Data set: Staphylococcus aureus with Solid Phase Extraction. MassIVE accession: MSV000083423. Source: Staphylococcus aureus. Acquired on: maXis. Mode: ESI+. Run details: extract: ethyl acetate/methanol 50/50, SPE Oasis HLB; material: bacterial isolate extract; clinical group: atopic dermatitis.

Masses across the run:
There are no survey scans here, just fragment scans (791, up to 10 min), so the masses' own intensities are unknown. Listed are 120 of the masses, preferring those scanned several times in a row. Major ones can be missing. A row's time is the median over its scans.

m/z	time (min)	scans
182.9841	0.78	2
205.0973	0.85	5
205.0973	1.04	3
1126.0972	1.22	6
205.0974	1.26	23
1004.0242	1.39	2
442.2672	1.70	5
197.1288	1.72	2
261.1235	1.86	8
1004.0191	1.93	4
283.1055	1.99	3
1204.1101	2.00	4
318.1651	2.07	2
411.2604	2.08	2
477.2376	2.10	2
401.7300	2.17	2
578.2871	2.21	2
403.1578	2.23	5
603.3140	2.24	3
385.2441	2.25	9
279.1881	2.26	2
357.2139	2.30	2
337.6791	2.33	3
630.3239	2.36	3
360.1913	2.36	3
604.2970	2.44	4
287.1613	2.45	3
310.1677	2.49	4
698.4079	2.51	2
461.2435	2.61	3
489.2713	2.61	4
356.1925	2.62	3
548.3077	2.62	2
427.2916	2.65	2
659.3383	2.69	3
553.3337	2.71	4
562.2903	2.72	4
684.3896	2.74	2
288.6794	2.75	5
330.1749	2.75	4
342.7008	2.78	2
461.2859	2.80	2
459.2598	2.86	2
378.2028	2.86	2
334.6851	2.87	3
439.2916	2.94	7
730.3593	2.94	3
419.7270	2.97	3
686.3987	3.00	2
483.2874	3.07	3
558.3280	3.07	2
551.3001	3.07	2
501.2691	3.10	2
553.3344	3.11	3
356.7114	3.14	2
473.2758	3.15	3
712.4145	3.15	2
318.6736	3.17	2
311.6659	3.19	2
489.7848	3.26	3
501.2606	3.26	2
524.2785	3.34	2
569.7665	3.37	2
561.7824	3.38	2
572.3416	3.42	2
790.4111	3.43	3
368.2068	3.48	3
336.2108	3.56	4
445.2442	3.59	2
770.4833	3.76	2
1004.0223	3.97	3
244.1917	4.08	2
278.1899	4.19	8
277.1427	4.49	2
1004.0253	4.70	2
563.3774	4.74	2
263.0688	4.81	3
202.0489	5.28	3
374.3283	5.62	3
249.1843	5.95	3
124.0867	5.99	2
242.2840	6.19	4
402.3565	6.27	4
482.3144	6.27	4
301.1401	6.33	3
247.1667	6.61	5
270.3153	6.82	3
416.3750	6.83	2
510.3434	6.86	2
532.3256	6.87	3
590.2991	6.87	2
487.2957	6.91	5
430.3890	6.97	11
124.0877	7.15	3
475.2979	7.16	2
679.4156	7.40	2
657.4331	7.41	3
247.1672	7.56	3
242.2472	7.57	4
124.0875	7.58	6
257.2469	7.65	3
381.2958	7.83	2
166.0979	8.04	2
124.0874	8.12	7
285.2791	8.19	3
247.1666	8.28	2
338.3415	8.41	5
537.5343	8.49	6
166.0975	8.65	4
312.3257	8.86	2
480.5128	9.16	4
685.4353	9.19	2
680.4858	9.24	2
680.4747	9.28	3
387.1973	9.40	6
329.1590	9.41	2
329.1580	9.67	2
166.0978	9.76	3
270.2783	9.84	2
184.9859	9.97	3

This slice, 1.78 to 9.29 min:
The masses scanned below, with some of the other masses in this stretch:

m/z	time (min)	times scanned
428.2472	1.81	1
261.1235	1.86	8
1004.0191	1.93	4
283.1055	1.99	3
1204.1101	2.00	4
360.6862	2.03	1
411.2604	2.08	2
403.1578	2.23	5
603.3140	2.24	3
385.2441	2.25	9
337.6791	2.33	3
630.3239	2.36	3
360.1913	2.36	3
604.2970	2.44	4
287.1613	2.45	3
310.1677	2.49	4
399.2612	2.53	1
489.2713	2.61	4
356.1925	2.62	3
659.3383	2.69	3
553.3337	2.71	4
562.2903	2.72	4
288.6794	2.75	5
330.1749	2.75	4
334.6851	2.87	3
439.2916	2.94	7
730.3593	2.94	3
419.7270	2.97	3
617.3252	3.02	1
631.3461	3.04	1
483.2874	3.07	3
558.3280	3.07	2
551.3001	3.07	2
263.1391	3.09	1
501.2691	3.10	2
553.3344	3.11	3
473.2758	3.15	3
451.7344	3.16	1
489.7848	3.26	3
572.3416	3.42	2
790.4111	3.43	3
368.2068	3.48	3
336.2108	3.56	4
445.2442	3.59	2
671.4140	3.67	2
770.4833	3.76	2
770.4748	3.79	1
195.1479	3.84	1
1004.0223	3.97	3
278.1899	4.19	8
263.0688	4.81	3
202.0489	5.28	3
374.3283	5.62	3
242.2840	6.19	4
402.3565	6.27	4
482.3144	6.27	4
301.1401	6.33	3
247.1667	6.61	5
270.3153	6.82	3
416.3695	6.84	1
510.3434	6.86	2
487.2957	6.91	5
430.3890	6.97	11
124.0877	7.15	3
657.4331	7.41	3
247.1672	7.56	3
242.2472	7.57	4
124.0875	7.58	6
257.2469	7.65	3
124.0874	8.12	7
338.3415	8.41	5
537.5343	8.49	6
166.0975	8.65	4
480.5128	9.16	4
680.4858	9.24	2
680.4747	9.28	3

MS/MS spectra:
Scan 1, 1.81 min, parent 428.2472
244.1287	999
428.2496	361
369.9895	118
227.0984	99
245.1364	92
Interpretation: C19H34N5O6+; most likely C19H33N5O6 as [M+H]+. No structure assigned. Estimated probability 0.89. Class: Polypeptides. This scan alone may not settle the call.
Possible structures for C19H33N5O6 [M+H]+ (probability):
CCC(C)C(NC(=O)C(C)N)C(=O)N1CCCC1C(=O)NC(CCC(N)=O)C(=O)O (in silico) (0.11)
CC(C)CC(NC(=O)C(C)N)C(=O)N1CCCC1C(=O)NC(CCC(N)=O)C(=O)O (in silico) (0.07)
none of these (0.82)
Peak assignments:
227.0984 = C5H15N4O6+
244.1287 = C10H18N3O4+ (C9H16N2O2 lost)
245.1364 = C12H21O5+ (C7H13N5O lost)
428.2496 = C19H34N5O6+ (precursor)

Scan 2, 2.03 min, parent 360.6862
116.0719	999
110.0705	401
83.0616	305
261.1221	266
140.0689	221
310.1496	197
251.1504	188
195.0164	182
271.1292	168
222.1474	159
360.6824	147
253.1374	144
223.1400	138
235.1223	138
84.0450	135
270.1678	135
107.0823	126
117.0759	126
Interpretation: Small ions: 116.0719 C5H10NO2+, 84.0450 C4H6NO+, 83.0616 C4H7N2+. No confident formula. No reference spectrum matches.

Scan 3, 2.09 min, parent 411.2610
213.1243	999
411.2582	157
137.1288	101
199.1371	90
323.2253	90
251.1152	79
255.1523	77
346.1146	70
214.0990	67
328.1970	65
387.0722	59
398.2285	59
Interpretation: Likely CC(C)C(N)C(=O)NC(C(=O)N1CCCC1C(=O)N1CCCC1C(=O)O)C(C)C or a close isomer (C20H34N4O5, [M+H]+). Estimated probability 0.71. Class: Polypeptides. This scan alone may not settle the call.
Peak assignments:
251.1152 = C11H15N4O3+ (C9H20O2 lost)
411.2582 = C20H35N4O5+ (precursor)

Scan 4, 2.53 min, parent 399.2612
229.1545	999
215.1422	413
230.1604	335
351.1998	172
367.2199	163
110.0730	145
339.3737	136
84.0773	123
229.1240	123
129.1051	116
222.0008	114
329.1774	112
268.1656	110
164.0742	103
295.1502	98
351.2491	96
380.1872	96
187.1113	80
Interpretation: C19H35N4O5+; most likely C19H34N4O5 as [M+H]+. No structure assigned. This scan alone may not settle the call. Estimated probability 0.71.
Possible structures for C19H34N4O5 [M+H]+ (probability):
CCC(C)C(NC(=O)C1CCCN1C(=O)C(NC(=O)C(C)N)C(C)C)C(=O)O (0.18)
CCC(C)C(NC(=O)C1CCCN1C(=O)C(NC(=O)CN)C(C)CC)C(=O)O (in silico) (0.04)
none of these (0.78)
Peak assignments:
187.1113 = C13H15O+
215.1422 = C15H19O+
229.1545 = C11H21N2O3+ (C8H14N2O2 lost)
295.1502 = C16H23O5+ (C3H12N4 lost)
329.1774 = C14H25N4O5+ (C5H10 lost)
351.1998 = C17H27N4O4+

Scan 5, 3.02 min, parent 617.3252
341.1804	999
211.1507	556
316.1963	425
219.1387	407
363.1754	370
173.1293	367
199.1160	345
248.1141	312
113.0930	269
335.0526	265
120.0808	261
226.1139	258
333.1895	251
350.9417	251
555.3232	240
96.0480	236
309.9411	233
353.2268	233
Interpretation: Small ions: 120.0808 C8H10N+. Possible markers: 120.0808 (phenylalanine immonium). No confident formula. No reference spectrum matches.

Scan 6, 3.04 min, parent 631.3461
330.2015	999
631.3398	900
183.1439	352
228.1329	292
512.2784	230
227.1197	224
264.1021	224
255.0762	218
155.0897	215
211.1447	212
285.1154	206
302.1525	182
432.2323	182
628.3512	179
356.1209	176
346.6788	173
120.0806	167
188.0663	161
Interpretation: No confident formula. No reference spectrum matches.

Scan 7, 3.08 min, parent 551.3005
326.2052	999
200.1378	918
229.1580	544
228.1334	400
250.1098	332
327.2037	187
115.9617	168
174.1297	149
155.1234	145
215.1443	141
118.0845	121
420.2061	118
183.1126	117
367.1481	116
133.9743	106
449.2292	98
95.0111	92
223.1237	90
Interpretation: Small ions: 118.0845 C5H12NO2+. No confident formula. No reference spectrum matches.

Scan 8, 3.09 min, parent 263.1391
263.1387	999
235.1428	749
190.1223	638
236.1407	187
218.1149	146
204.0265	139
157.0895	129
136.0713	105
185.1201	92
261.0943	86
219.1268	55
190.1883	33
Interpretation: Losses from the precursor: CO to 235.1428. Tentative formulas, best first: C14H19N2O3+, score 0.57. The first would be C14H18N2O3 as [M+H]+. Assuming C14H19N2O3+: assigned product ions: 235.1428 C13H19N2O2+, 218.1149 C13H16NO2+, 190.1223 C12H16NO+. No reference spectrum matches.

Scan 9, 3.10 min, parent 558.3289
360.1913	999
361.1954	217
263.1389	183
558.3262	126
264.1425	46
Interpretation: Likely CC(C)C(N)C(=O)NC(C(=O)N1CCCC1C(=O)N1CCCC1C(=O)NC(Cc1ccccc1)C(=O)O)C(C)C or a close isomer (C29H43N5O6, [M+H]+). Estimated probability 0.77. Class: Polypeptides.
Peak assignments:
263.1389 = C14H19N2O3+
360.1913 = C19H26N3O4+ (C10H18N2O2 lost)
558.3262 = C29H44N5O6+ (precursor)

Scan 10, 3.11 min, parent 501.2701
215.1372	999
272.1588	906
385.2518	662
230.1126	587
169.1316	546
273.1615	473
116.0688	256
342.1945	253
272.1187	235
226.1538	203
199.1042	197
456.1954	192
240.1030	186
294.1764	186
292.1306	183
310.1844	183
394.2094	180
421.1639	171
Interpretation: Best ion formula, uncertain: C27H33N8O2+. This scan alone may not settle the call. Estimated probability 0.65.
Possible structures for C27H32N8O2 [M+H]+ (probability):
CCc1nc(N)nc(N)c1-c1ccc(OCCCOc2ccc(-c3c(N)nc(N)nc3CC)cc2)cc1 (0.24)
none of these (0.76)
Peak assignments:
226.1538 = C11H20N3O2+
230.1126 = C10H12N7+
240.1030 = C15H14NO2+
272.1187 = C18H14N3+
272.1588 = C13H18N7+

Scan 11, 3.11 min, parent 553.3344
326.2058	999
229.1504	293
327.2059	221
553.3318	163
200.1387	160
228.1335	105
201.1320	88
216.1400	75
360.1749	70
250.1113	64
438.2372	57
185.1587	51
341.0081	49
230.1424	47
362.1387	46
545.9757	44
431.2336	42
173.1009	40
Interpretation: [M+H]+ of C26H44N6O7; a weak lead is CCC(C)C(NC(=O)C(N)CC(N)=O)C(=O)N1CCCC1C(=O)N1CCCC1C(=O)NC(CC(C)C)C(=O)O or something close to it. Estimated probability 0.52. Class: Polypeptides. This scan alone may not settle the call.
Possible structures for C26H44N6O7 [M+H]+ (probability):
CCC(C)C(NC(=O)C(N)CC(N)=O)C(=O)N1CCCC1C(=O)N1CCCC1C(=O)NC(CC(C)C)C(=O)O (0.29)
CCC(C)C(NC(=O)C1CCCN1C(=O)C1CCCN1C(=O)C(NC(=O)C(N)CC(N)=O)C(C)CC)C(=O)O (in silico) (0.04)
none of these (0.67)
Peak assignments:
173.1009 = C6H13N4O2+
200.1387 = C9H18N3O2+
201.1320 = C8H17N4O2+
216.1400 = C14H18NO+
228.1335 = C10H18N3O3+
250.1113 = C7H16N5O5+
360.1749 = C15H26N3O7+ (C11H19N3 lost)
553.3318 = C26H45N6O7+ (precursor)

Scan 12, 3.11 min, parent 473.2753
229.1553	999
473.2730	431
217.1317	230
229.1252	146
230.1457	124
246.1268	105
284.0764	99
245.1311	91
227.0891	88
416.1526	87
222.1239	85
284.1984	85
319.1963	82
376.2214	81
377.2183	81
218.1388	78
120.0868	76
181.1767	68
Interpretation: C25H37N4O5+; most likely C25H36N4O5 as [M+H]+. No structure assigned. Estimated probability 0.93. Class: Polypeptides. This scan alone may not settle the call.
Possible structures for C25H36N4O5 [M+H]+ (probability):
CCC(C)C(NC(=O)C1CCCN1C(=O)C(Cc1ccccc1)NC(=O)C1CCCN1)C(=O)O (in silico) (0.17)
CC(C)CC(NC(=O)C1CCCN1C(=O)C(Cc1ccccc1)NC(=O)C1CCCN1)C(=O)O (in silico) (0.03)
none of these (0.80)
Peak assignments:
217.1317 = C13H17N2O+
218.1388 = C10H20NO4+
222.1239 = C11H16N3O2+
245.1311 = C19H17+
246.1268 = C18H16N+
319.1963 = C13H27N4O5+ (C12H10 lost)
376.2214 = C20H30N3O4+ (C5H7NO lost)
473.2730 = C25H37N4O5+ (precursor)

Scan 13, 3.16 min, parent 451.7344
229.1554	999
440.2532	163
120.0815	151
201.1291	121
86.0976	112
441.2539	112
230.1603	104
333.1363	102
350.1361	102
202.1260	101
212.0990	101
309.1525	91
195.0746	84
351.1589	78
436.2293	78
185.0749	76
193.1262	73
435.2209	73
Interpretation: Small ions: 86.0976 C5H12N+. No confident formula. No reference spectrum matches.

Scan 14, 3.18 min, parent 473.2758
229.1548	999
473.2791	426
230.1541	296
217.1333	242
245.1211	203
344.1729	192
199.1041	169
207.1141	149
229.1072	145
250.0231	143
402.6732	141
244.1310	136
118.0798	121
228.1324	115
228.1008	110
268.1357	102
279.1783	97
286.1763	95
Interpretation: C25H37N4O5+; most likely C25H36N4O5 as [M+H]+. No structure assigned. Estimated probability 0.93. Class: Polypeptides. This scan alone may not settle the call.
Possible structures for C25H36N4O5 [M+H]+ (probability):
CCC(C)C(NC(=O)C1CCCN1C(=O)C(Cc1ccccc1)NC(=O)C1CCCN1)C(=O)O (in silico) (0.17)
CC(C)CC(NC(=O)C1CCCN1C(=O)C(Cc1ccccc1)NC(=O)C1CCCN1)C(=O)O (in silico) (0.03)
none of these (0.80)
Peak assignments:
199.1041 = C4H15N4O5+
217.1333 = C13H17N2O+
228.1008 = C14H14NO2+
228.1324 = C10H18N3O3+
229.1548 = C11H21N2O3+
230.1541 = C15H20NO+
245.1211 = C9H17N4O4+
344.1729 = C22H22N3O+
473.2791 = C25H37N4O5+ (precursor)

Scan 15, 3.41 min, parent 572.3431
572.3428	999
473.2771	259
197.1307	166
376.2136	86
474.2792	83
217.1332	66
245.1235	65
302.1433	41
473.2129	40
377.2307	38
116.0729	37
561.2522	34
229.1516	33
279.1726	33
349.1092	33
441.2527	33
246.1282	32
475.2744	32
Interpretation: [M+H]+ of C30H45N5O6; a weak lead is CC(C)CC(NC(=O)C(Cc1ccccc1)NC(=O)C1CCCN1C(=O)C1CCCN1C(=O)C(N)C(C)C)C(=O)O or something close to it. This scan alone may not settle the call. Estimated probability 0.51.
Possible structures for C30H45N5O6 [M+H]+ (probability):
CC(C)CC(NC(=O)C(Cc1ccccc1)NC(=O)C1CCCN1C(=O)C1CCCN1C(=O)C(N)C(C)C)C(=O)O (0.24)
none of these (0.76)
Peak assignments:
197.1307 = C15H17+
217.1332 = C13H17N2O+
245.1235 = C9H17N4O4+
279.1726 = C20H23O+
302.1433 = C11H20N5O5+
349.1092 = C15H17N4O6+
473.2771 = C25H37N4O5+ (C5H9NO lost)
475.2744 = C26H39N2O6+ (C4H7N3 lost)
572.3428 = C30H46N5O6+ (precursor)

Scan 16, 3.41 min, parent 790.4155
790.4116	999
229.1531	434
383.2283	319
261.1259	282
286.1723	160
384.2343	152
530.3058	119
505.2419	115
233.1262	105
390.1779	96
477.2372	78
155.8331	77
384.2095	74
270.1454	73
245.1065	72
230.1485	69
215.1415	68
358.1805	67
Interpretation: [M+H]+ of C41H55N7O9; a weak lead is CCC(C)C(NC(=O)C1CCCN1C(=O)CNC(=O)C1CCCN1C(=O)C(Cc1ccccc1)NC(=O)C1CCCN1C(=O)C(N)Cc1ccc(O)cc1)C(=O)O or something close to it. Estimated probability 0.68.
Peak assignments:
215.1415 = C15H19O+
229.1531 = C11H21N2O3+
230.1485 = C10H20N3O3+
261.1259 = C19H17O+
790.4116 = C41H56N7O9+ (precursor)

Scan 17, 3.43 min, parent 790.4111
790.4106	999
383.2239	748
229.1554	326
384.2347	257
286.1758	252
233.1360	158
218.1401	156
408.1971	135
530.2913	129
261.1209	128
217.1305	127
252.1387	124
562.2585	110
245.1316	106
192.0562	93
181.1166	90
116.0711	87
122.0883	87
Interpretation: C41H56N7O9+; most likely C41H55N7O9 as [M+H]+. No structure assigned. Estimated probability 0.75.
Possible structures for C41H55N7O9 [M+H]+ (probability):
CCC(C)C(NC(=O)C1CCCN1C(=O)CNC(=O)C1CCCN1C(=O)C(Cc1ccccc1)NC(=O)C1CCCN1C(=O)C(N)Cc1ccc(O)cc1)C(=O)O (0.48)
CCC(C)C(NC(=O)C1CCCN1C(=O)C(Cc1ccccc1)NC(=O)C1CCCN1C(=O)CNC(=O)C1CCCN1C(=O)C(N)Cc1ccc(O)cc1)C(=O)O (0.09)
none of these (0.43)
Peak assignments:
116.0711 = C5H10NO2+
181.1166 = C6H17N2O4+
245.1316 = C19H17+
790.4106 = C41H56N7O9+ (precursor)

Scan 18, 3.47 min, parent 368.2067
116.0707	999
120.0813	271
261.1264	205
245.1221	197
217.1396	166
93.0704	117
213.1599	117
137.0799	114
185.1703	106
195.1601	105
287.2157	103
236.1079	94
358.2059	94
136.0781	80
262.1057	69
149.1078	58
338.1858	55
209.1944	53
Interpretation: Small ions: 116.0707 C5H10NO2+, 93.0704 C7H9+. No confident formula. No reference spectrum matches.

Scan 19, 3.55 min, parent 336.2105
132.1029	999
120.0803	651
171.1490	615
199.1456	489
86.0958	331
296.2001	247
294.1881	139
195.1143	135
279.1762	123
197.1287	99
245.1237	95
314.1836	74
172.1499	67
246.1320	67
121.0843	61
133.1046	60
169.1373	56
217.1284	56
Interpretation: Small ions: 132.1029 C6H14NO2+, 86.0958 C5H12N+. Possible markers: 86.0958 (leucine or isoleucine immonium). No confident formula. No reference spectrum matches.

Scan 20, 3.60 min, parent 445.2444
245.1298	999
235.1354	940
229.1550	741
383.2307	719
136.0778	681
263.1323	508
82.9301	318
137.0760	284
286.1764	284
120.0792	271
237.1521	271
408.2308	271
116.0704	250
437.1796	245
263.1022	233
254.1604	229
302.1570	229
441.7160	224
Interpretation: Small ions: 116.0704 C5H10NO2+. No confident formula. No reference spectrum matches.

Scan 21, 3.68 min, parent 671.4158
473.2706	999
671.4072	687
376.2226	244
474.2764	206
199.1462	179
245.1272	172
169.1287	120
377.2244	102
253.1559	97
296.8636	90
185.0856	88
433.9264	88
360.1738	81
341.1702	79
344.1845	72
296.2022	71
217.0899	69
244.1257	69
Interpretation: Best ion formula, uncertain: C35H55N6O7+. This scan alone may not settle the call. Estimated probability 0.72.
Possible structures for C35H54N6O7 [M+H]+ (probability):
CC(C)CC(NC(=O)C(Cc1ccccc1)NC(=O)C1CCCN1C(=O)C1CCCN1C(=O)C(NC(=O)C(N)C(C)C)C(C)C)C(=O)O (0.36)
CCC(C)C(NC(=O)C(Cc1ccccc1)NC(=O)C1CCCN1C(=O)C1CCCN1C(=O)C(NC(=O)C(N)C(C)C)C(C)C)C(=O)O (in silico) (0.03)
none of these (0.61)
Peak assignments:
199.1462 = C15H19+
245.1272 = C14H17N2O2+
296.2022 = C20H26NO+
671.4072 = C35H55N6O7+ (precursor)

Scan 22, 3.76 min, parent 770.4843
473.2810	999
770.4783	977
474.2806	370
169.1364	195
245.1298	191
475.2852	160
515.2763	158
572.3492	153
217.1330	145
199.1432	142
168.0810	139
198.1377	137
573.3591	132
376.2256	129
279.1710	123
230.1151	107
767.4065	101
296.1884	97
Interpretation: C40H64N7O8+; most likely C40H63N7O8 as [M+H]+. No structure assigned. Estimated probability 0.84. Class: Polypeptides. This scan alone may not settle the call.
Possible structures for C40H63N7O8 [M+H]+ (probability):
CC(C)CC(NC(=O)C(Cc1ccccc1)NC(=O)C1CCCN1C(=O)C1CCCN1C(=O)C(NC(=O)C(NC(=O)C(N)C(C)C)C(C)C)C(C)C)C(=O)O (in silico) (0.13)
none of these (0.87)
Peak assignments:
168.0810 = C12H10N+
199.1432 = C10H19N2O2+
217.1330 = C13H17N2O+
572.3492 = C29H46N7O5+ (C11H18O3 lost)
770.4783 = C40H64N7O8+ (precursor)

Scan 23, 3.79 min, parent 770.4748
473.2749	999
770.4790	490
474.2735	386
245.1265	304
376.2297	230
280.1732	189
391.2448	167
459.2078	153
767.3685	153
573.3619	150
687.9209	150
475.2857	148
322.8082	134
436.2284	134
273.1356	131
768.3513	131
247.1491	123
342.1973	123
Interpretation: C40H64N7O8+; most likely C40H63N7O8 as [M+H]+. No structure assigned. Estimated probability 0.83. Class: Polypeptides. This scan alone may not settle the call.
Possible structures for C40H63N7O8 [M+H]+ (probability):
CC(C)CC(NC(=O)C(Cc1ccccc1)NC(=O)C1CCCN1C(=O)C1CCCN1C(=O)C(NC(=O)C(NC(=O)C(N)C(C)C)C(C)C)C(C)C)C(=O)O (in silico) (0.13)
none of these (0.87)
Peak assignments:
245.1265 = C14H17N2O2+
459.2078 = C24H31N2O7+
770.4790 = C40H64N7O8+ (precursor)

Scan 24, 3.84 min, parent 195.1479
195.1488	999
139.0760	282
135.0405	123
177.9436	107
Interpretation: Best ion formula, uncertain: C11H19N2O+. This scan alone may not settle the call.

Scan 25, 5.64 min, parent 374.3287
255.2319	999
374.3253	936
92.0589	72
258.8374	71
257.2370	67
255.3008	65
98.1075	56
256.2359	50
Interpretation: [M]+ of C21H44NO4; a weak lead is bis(2-hydroxyethyl)-methyl-(2-tetradecanoyloxyethyl)azanium, CCCCCCCCCCCCCC(=O)OCC[N+](C)(CCO)CCO or something close to it. This scan alone may not settle the call. Estimated probability 0.69.
Peak assignments:
255.2319 = C16H31O2+ (C5H13NO2 lost)
255.3008 = C18H39+ (C3H5NO4 lost)
374.3253 = C21H44NO4+ (precursor)

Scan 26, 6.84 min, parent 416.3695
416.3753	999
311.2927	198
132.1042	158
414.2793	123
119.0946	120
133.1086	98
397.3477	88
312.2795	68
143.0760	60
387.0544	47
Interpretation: Best ion formula, uncertain: C24H50NO4+. This scan alone may not settle the call. Estimated probability 0.76.
Possible structures for C24H49NO4 [M+H]+ (probability):
CCCCCCCCCCCCCCCCCC(=O)OCCN(CCO)CCO (0.24)
2-[2-(2-aminoethoxy)ethoxy]ethyl octadecanoate, CCCCCCCCCCCCCCCCCC(=O)OCCOCCOCCN (0.03)
none of these (0.73)
Peak assignments:
311.2927 = C20H39O2+ (C4H11NO2 lost)
416.3753 = C24H50NO4+ (precursor)

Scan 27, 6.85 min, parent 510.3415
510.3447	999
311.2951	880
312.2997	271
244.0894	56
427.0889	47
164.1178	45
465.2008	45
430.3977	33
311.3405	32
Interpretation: Tentative formulas, best first: C28H48NO7+, score 0.23. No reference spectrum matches.

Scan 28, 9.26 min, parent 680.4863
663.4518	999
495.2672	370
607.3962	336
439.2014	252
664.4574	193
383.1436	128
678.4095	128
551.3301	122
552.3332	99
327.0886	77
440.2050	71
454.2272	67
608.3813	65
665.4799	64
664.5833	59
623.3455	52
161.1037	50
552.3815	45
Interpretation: [M+NH4]+ of C42H63O4P; best candidate, uncertain: Tris(2,4-di-tert-butylphenyl)phosphate, CC(C)(C)c1ccc(OP(=O)(Oc2ccc(C(C)(C)C)cc2C(C)(C)C)Oc2ccc(C(C)(C)C)cc2C(C)(C)C)c(C(C)(C)C)c1. This scan alone may not settle the call. Estimated probability 0.59.
Possible structures for C42H63O4P [M+NH4]+ (probability):
Tris(2,4-di-tert-butylphenyl)phosphate, CC(C)(C)c1ccc(OP(=O)(Oc2ccc(C(C)(C)C)cc2C(C)(C)C)Oc2ccc(C(C)(C)C)cc2C(C)(C)C)c(C(C)(C)C)c1 (0.59)
none of these (0.41)
Peak assignments:
383.1436 = C22H24O4P+
439.2014 = C26H32O4P+
495.2672 = C30H40O4P+ (C12H27N lost)
551.3301 = C34H48O4P+ (C8H19N lost)
608.3813 = C37H55NO4P+ (C5H12 lost)
663.4518 = C42H64O4P+ (NH3 lost)

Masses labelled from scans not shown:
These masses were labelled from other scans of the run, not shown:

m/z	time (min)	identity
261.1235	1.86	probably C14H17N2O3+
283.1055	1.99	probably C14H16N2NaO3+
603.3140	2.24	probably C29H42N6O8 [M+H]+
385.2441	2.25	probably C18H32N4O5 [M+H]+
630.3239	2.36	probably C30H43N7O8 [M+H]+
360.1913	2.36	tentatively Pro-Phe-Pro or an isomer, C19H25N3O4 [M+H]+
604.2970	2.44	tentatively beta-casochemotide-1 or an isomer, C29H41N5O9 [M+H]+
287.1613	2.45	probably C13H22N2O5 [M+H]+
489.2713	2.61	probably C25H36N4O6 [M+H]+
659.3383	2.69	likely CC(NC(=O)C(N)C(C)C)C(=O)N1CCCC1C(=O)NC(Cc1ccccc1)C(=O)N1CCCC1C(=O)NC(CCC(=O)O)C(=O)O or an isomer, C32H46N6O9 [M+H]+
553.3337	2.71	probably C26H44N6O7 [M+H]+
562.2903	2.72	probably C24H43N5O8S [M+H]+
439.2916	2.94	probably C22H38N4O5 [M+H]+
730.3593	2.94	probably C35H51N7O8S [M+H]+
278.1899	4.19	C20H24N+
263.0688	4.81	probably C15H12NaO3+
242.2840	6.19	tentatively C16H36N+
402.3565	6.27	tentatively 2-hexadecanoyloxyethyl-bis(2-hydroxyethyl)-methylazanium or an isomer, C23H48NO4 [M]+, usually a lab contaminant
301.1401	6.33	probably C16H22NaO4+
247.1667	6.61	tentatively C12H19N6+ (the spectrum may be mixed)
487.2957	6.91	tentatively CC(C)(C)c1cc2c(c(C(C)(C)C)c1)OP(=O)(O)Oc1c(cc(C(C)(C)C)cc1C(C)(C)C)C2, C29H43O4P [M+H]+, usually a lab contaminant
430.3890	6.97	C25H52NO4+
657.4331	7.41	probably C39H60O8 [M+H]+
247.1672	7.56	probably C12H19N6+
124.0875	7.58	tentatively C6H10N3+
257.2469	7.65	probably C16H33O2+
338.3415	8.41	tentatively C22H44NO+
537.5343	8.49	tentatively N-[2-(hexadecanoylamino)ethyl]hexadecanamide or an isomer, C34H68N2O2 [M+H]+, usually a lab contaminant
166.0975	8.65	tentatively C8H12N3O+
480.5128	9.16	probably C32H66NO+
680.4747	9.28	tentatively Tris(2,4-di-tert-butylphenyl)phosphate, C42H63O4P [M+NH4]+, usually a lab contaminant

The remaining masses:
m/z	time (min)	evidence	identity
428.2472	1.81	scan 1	probably C19H33N5O6 [M+H]+
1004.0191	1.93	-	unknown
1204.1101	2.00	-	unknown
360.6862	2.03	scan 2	unknown
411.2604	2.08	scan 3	likely CC(C)C(N)C(=O)NC(C(=O)N1CCCC1C(=O)N1CCCC1C(=O)O)C(C)C or an isomer, C20H34N4O5 [M+H]+
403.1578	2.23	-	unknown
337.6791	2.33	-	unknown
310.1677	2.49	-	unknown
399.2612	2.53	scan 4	probably C19H34N4O5 [M+H]+
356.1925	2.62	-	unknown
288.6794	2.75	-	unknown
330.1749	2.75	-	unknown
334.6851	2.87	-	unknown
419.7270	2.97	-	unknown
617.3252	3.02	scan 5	unknown
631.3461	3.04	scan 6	unknown
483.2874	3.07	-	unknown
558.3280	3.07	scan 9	likely CC(C)C(N)C(=O)NC(C(=O)N1CCCC1C(=O)N1CCCC1C(=O)NC(Cc1ccccc1)C(=O)O)C(C)C or an isomer, C29H43N5O6 [M+H]+
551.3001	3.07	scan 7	unknown
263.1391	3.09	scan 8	unknown
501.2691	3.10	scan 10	tentatively C27H33N8O2+
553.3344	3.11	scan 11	tentatively CCC(C)C(NC(=O)C(N)CC(N)=O)C(=O)N1CCCC1C(=O)N1CCCC1C(=O)NC(CC(C)C)C(=O)O or an isomer, C26H44N6O7 [M+H]+
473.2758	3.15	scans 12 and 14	probably C25H36N4O5 [M+H]+
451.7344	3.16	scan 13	unknown
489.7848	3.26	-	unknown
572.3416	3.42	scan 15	tentatively CC(C)CC(NC(=O)C(Cc1ccccc1)NC(=O)C1CCCN1C(=O)C1CCCN1C(=O)C(N)C(C)C)C(=O)O or an isomer, C30H45N5O6 [M+H]+
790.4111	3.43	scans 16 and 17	tentatively CCC(C)C(NC(=O)C1CCCN1C(=O)CNC(=O)C1CCCN1C(=O)C(Cc1ccccc1)NC(=O)C1CCCN1C(=O)C(N)Cc1ccc(O)cc1)C(=O)O or an isomer, C41H55N7O9 [M+H]+
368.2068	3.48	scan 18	unknown
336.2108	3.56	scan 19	unknown
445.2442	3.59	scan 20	unknown
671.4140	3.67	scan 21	tentatively C35H55N6O7+
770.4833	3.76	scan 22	probably C40H63N7O8 [M+H]+
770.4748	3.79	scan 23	probably C40H63N7O8 [M+H]+
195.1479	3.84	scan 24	tentatively C11H19N2O+
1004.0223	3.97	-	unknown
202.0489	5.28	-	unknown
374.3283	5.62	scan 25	tentatively bis(2-hydroxyethyl)-methyl-(2-tetradecanoyloxyethyl)azanium or an isomer, C21H44NO4 [M]+, usually a lab contaminant
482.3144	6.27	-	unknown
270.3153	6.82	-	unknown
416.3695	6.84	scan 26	tentatively C24H50NO4+
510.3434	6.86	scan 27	unknown
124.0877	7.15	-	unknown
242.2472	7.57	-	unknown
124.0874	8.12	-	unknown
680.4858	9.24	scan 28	tentatively Tris(2,4-di-tert-butylphenyl)phosphate, C42H63O4P [M+NH4]+, usually a lab contaminant